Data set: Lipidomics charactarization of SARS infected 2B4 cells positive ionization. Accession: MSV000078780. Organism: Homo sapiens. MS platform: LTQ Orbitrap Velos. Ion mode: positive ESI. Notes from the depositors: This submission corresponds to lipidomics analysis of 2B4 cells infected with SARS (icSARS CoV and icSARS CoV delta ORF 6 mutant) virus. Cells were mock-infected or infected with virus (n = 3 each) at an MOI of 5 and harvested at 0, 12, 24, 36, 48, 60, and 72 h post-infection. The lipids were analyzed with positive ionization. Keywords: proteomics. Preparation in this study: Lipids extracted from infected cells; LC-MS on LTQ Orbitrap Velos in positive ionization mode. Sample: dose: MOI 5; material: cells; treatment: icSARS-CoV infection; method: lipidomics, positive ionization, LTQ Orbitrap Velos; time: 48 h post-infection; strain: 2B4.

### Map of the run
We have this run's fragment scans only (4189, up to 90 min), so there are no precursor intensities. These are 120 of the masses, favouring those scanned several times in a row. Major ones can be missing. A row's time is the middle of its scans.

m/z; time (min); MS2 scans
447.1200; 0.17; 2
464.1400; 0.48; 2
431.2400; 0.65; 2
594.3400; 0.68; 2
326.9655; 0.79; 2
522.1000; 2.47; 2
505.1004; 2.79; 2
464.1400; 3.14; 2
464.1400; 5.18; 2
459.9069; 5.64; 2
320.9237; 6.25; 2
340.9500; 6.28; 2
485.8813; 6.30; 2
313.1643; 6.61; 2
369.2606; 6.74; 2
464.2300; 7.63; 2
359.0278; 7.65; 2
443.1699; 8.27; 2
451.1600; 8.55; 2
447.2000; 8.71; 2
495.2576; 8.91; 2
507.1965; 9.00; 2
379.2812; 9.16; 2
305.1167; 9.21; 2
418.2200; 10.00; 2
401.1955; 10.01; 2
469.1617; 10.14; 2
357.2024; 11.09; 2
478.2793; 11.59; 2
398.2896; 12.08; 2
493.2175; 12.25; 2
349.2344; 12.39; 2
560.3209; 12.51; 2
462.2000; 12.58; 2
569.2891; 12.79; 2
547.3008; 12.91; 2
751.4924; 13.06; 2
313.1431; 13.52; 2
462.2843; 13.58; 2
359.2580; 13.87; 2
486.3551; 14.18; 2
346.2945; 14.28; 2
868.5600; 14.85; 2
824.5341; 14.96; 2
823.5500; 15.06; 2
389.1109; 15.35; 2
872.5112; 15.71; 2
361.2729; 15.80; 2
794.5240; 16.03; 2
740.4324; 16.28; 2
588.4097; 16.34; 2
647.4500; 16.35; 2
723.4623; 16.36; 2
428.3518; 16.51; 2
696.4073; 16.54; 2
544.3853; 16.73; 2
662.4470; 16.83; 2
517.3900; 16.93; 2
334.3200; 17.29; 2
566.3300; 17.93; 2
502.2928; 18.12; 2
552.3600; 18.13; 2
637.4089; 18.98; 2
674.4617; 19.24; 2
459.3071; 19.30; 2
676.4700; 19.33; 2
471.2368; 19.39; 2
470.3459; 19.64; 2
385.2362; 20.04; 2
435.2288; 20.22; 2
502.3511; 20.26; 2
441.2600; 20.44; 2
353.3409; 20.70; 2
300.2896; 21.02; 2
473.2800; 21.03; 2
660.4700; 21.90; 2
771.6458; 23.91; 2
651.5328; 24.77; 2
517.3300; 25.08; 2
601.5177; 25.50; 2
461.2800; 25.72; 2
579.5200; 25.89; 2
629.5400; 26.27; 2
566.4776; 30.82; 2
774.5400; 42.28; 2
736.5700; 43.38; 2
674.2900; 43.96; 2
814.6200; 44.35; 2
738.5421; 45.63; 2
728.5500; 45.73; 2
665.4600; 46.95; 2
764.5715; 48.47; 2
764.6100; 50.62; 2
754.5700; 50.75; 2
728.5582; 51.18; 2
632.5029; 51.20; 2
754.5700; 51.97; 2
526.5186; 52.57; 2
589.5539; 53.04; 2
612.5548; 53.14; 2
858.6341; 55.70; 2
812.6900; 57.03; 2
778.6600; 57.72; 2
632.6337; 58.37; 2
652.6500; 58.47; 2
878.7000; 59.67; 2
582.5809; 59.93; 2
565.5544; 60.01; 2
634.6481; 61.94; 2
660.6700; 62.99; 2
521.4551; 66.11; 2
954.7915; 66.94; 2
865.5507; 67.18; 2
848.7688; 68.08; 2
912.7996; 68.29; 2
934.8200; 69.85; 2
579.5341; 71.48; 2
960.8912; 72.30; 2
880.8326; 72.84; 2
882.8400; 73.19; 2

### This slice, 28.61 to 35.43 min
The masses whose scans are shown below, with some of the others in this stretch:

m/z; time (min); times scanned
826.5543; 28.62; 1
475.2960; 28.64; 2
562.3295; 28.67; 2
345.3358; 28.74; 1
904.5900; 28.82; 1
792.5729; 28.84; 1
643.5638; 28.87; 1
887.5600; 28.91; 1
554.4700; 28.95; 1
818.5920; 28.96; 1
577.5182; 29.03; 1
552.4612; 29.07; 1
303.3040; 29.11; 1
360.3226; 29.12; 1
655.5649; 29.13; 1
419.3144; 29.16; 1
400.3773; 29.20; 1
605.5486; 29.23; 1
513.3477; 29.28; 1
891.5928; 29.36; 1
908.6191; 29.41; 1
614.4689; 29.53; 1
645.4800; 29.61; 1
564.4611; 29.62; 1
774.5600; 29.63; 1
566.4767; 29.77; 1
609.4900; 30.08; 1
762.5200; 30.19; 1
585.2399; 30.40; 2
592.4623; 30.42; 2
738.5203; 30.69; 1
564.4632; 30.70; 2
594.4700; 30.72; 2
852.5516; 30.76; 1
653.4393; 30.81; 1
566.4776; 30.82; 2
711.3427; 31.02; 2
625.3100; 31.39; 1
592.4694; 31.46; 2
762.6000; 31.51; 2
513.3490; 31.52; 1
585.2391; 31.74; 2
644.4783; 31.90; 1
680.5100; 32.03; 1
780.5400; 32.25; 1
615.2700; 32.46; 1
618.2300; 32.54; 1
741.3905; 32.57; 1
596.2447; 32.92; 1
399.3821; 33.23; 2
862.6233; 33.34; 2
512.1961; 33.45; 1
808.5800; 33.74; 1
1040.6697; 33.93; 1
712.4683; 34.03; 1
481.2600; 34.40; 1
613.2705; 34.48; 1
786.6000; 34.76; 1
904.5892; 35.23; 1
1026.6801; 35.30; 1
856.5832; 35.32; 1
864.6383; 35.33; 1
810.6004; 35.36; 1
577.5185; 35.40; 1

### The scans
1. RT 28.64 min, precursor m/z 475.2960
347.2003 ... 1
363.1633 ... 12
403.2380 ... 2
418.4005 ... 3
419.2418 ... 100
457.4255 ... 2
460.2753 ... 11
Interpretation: Ion formula probably C28H44O4P+. Some main peaks are unassigned, so the spectrum may be mixed.

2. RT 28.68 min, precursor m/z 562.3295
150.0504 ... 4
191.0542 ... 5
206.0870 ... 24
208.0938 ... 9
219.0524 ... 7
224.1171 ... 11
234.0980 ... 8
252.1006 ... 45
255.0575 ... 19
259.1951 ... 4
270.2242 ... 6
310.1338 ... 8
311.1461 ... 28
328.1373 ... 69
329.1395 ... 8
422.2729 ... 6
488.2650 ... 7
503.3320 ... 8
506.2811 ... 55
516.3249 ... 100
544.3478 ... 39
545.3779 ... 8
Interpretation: Neutral losses: CH2O2 to 516.3249. Tentative formulas, best first: C30H48N3O5S+ 0.29. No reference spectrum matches.

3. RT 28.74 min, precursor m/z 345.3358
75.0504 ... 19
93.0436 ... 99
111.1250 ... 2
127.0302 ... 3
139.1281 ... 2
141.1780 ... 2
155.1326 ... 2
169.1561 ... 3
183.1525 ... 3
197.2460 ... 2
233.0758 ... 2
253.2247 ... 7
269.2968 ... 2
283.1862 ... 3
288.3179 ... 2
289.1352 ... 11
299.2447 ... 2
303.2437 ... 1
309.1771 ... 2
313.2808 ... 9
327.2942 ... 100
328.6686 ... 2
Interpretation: Ion formula probably C21H45O3+. Some main peaks are unassigned, so the spectrum may be mixed.

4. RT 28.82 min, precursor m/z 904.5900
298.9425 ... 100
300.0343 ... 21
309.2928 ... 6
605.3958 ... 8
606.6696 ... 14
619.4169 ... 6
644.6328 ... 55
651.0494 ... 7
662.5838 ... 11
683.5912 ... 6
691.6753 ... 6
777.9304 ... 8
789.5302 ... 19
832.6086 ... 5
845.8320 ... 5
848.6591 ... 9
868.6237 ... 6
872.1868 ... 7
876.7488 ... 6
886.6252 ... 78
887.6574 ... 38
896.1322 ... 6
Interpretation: Ion formula probably C47H87NO13P+. Confidence 0.58.

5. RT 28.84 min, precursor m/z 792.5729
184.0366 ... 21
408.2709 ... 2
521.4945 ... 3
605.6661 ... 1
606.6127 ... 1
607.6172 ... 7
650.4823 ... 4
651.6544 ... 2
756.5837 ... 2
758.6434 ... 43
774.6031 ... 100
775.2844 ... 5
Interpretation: Ion formula probably C42H83NO10P+. This scan alone may not settle the call. Some main peaks are unassigned, so the spectrum may be mixed.

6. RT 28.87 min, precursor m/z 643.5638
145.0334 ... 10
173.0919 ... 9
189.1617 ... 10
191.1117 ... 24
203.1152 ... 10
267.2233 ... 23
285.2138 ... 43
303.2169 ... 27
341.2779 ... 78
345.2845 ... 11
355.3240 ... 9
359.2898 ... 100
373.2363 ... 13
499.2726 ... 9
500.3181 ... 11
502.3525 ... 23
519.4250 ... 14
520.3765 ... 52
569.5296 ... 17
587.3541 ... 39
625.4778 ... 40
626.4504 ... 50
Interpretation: Ion formula probably C42H75O4+. Some main peaks are unassigned, so the spectrum may be mixed.

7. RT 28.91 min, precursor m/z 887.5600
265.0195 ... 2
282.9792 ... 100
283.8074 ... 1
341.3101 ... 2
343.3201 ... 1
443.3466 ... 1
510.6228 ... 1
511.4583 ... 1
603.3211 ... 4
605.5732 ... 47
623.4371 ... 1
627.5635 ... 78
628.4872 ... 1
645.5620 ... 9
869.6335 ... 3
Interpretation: Ion formula probably C47H84O13P+. Another ion of the same compound would help confirm this. Confidence 0.51.

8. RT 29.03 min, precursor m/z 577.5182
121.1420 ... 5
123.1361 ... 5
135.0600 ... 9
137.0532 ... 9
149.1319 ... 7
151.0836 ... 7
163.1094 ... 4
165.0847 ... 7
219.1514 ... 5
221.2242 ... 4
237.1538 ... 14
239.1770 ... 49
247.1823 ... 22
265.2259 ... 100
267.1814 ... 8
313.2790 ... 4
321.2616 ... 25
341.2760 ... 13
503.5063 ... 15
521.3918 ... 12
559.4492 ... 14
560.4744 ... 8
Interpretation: Composition C37H69O4+; not identified further. This scan alone may not settle the call. Some main peaks are unassigned, so the spectrum may be mixed.

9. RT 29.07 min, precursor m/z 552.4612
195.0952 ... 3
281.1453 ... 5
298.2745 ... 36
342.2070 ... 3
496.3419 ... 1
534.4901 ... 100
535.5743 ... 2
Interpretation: Ion formula probably C33H62NO5+. This scan alone may not settle the call.

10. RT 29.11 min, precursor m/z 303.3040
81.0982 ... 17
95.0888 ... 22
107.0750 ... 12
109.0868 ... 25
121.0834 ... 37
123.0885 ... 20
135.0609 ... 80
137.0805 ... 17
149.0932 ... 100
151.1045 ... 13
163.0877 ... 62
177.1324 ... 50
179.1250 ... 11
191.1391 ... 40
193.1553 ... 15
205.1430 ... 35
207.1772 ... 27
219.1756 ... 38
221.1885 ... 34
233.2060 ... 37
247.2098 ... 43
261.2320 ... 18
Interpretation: Composition C22H39+; not identified further. This scan alone may not settle the call. Some main peaks are unassigned, so the spectrum may be mixed.

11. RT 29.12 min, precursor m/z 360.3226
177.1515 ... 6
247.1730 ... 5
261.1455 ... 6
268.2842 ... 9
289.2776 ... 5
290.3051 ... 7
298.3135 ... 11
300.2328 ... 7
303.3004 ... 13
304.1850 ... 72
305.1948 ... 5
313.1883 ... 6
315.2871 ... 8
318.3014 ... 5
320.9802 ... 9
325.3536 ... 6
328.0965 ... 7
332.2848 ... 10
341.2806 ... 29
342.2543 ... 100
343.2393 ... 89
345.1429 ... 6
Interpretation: Ion formula probably C22H43NNaO+. Another ion of the same compound would help confirm this.

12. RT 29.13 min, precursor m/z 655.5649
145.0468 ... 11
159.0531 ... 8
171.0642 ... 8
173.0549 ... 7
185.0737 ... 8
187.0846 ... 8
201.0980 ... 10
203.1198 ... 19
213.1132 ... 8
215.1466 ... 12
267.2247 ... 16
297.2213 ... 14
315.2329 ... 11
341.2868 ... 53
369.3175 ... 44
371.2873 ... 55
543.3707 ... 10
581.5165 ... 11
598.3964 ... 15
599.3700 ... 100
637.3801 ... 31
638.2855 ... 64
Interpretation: Composition C43H75O4+; not identified further. This scan alone may not settle the call. Some main peaks are unassigned, so the spectrum may be mixed.

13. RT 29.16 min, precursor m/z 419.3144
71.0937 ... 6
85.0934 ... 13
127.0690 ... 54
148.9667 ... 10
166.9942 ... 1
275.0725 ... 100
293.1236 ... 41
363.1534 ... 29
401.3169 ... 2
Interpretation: Ion formula probably C26H43O4+. This scan alone may not settle the call. Some main peaks are unassigned, so the spectrum may be mixed.

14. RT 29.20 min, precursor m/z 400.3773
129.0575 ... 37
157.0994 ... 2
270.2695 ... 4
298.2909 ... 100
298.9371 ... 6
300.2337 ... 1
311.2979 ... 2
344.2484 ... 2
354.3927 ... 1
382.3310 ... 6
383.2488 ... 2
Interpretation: Ion formula probably C24H50NO3+. This scan alone may not settle the call. Some main peaks are unassigned, so the spectrum may be mixed.

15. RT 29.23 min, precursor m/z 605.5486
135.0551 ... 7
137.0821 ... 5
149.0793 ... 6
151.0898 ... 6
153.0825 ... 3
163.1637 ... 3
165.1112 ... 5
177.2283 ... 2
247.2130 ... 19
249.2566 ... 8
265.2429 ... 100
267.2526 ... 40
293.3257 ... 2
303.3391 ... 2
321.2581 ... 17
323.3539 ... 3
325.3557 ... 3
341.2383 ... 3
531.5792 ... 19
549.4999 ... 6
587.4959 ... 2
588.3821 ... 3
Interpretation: Composition C39H73O4+; not identified further. This scan alone may not settle the call. Some main peaks are unassigned, so the spectrum may be mixed.

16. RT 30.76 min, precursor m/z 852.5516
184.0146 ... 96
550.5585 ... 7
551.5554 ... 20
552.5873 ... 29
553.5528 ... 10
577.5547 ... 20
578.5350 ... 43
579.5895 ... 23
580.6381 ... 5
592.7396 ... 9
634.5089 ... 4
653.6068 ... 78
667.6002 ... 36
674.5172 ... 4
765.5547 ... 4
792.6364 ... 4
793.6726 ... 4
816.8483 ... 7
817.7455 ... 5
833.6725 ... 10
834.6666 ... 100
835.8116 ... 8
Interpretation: Ion formula probably C50H79NO8P+.

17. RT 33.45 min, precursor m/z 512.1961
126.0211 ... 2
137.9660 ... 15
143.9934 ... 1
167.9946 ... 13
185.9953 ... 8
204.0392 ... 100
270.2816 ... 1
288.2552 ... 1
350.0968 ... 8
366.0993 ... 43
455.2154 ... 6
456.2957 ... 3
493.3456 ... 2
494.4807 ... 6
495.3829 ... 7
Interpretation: Composition C20H34NO14+; not identified further. This scan alone may not settle the call. Some main peaks are unassigned, so the spectrum may be mixed.

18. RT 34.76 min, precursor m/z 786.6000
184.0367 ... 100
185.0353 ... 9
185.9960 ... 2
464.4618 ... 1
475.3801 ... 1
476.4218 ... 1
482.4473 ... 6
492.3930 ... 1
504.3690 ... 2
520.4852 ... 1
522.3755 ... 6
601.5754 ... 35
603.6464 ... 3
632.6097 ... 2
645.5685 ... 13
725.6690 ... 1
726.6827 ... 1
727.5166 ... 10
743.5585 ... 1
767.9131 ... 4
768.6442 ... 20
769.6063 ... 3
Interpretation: Ion formula probably C44H85NO8P+. Confidence 0.64. Likely class: Glycerophospholipids.

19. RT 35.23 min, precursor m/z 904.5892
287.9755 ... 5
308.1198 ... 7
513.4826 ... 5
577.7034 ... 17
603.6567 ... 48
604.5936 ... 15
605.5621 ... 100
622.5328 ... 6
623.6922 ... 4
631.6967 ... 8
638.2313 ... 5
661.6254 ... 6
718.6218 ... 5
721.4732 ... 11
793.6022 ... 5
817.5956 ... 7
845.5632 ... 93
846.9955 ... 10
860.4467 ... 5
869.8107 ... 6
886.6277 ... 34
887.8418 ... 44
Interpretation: Likely the lipid PI 38:4 (C47H83O13P, [M+NH4]+).

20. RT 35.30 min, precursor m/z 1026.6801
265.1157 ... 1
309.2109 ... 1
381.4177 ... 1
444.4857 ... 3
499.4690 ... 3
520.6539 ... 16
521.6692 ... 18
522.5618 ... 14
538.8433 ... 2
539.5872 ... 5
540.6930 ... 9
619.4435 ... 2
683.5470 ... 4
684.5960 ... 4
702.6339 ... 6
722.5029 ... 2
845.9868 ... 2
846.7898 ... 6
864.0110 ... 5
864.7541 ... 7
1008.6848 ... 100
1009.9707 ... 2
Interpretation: Ion formula probably C52H98NO18+. What was isolated is the M+2 isotope of that ion.

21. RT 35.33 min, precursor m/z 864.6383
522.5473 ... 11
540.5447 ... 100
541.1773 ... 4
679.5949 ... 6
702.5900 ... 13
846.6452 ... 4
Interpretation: Likely formula C46H89NO13 ([M+H]+, ion C46H90NO13+). This scan alone may not settle the call. Confidence 0.92.

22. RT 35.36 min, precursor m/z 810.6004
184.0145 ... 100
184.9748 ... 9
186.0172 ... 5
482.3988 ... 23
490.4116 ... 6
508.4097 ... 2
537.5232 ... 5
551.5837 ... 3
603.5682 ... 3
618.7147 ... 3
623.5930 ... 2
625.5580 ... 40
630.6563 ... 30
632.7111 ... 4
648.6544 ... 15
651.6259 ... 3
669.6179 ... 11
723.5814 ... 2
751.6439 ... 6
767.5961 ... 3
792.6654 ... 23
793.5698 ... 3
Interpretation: A weak lead: PC 38:4, C46H84NO8P, [M+H]+. Confidence 0.56.

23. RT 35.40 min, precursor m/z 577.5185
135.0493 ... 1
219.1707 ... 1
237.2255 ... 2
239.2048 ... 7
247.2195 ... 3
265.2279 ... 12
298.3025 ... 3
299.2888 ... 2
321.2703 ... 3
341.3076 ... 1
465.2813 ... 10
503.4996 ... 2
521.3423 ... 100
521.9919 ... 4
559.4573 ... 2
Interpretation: Composition C37H69O4+; not identified further. This scan alone may not settle the call. Some main peaks are unassigned, so the spectrum may be mixed.

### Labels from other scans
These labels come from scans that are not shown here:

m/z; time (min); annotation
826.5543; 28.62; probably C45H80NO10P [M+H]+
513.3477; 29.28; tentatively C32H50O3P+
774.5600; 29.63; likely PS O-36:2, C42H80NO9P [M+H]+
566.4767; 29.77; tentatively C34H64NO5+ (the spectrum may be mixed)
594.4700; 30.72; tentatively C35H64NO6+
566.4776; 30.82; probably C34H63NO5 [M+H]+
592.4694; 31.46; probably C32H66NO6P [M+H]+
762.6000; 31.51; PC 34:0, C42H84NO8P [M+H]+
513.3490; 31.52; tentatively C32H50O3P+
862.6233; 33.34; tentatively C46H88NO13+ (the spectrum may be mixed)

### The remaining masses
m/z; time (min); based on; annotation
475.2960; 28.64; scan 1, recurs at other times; tentatively C28H44O4P+ (the spectrum may be mixed) (perhaps background, or a peak's tail)
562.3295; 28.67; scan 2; unlabelled
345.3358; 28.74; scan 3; tentatively C21H45O3+ (the spectrum may be mixed)
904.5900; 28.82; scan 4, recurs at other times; tentatively C47H87NO13P+ (perhaps background, or a peak's tail)
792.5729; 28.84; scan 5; tentatively C42H83NO10P+ (the spectrum may be mixed)
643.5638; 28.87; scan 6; tentatively C42H75O4+ (the spectrum may be mixed)
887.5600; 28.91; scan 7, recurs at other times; tentatively C47H84O13P+ (perhaps background, or a peak's tail)
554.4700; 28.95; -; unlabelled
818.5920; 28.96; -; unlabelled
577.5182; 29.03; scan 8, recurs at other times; probably C37H69O4+ (the spectrum may be mixed) (perhaps background, or a peak's tail)
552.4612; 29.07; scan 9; tentatively C33H62NO5+
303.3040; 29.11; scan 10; probably C22H39+ (the spectrum may be mixed)
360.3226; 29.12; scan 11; tentatively C22H43NNaO+
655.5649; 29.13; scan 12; probably C43H75O4+ (the spectrum may be mixed)
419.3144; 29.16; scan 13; tentatively C26H43O4+ (the spectrum may be mixed)
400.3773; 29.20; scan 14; tentatively C24H50NO3+ (the spectrum may be mixed)
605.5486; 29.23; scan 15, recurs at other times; probably C39H73O4+ (the spectrum may be mixed) (perhaps background, or a peak's tail)
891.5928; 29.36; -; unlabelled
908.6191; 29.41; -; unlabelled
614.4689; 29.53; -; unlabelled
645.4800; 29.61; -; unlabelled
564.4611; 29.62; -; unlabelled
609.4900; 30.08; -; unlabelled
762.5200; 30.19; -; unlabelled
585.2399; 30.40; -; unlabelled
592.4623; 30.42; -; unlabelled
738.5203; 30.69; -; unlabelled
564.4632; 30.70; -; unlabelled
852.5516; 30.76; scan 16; tentatively C50H79NO8P+
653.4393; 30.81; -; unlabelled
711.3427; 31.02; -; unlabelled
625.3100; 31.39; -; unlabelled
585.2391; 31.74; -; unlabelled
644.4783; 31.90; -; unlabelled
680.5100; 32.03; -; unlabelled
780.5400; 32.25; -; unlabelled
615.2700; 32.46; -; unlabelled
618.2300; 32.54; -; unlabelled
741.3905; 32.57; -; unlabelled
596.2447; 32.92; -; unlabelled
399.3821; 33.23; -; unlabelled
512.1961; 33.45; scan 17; probably C20H34NO14+ (the spectrum may be mixed)
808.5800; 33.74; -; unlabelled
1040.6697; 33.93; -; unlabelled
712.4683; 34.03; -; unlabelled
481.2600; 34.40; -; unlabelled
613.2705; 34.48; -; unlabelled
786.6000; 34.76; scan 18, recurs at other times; tentatively C44H85NO8P+ (perhaps background, or a peak's tail)
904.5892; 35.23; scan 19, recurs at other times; likely PI 38:4, C47H83O13P [M+NH4]+ (perhaps background, or a peak's tail)
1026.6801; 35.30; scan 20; perhaps an isotope peak of C52H98NO18+
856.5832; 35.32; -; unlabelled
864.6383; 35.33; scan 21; probably C46H89NO13 [M+H]+
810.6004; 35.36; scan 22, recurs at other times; tentatively PC 38:4, C46H84NO8P [M+H]+ (perhaps background, or a peak's tail)
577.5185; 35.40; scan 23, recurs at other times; probably C37H69O4+ (the spectrum may be mixed) (perhaps background, or a peak's tail)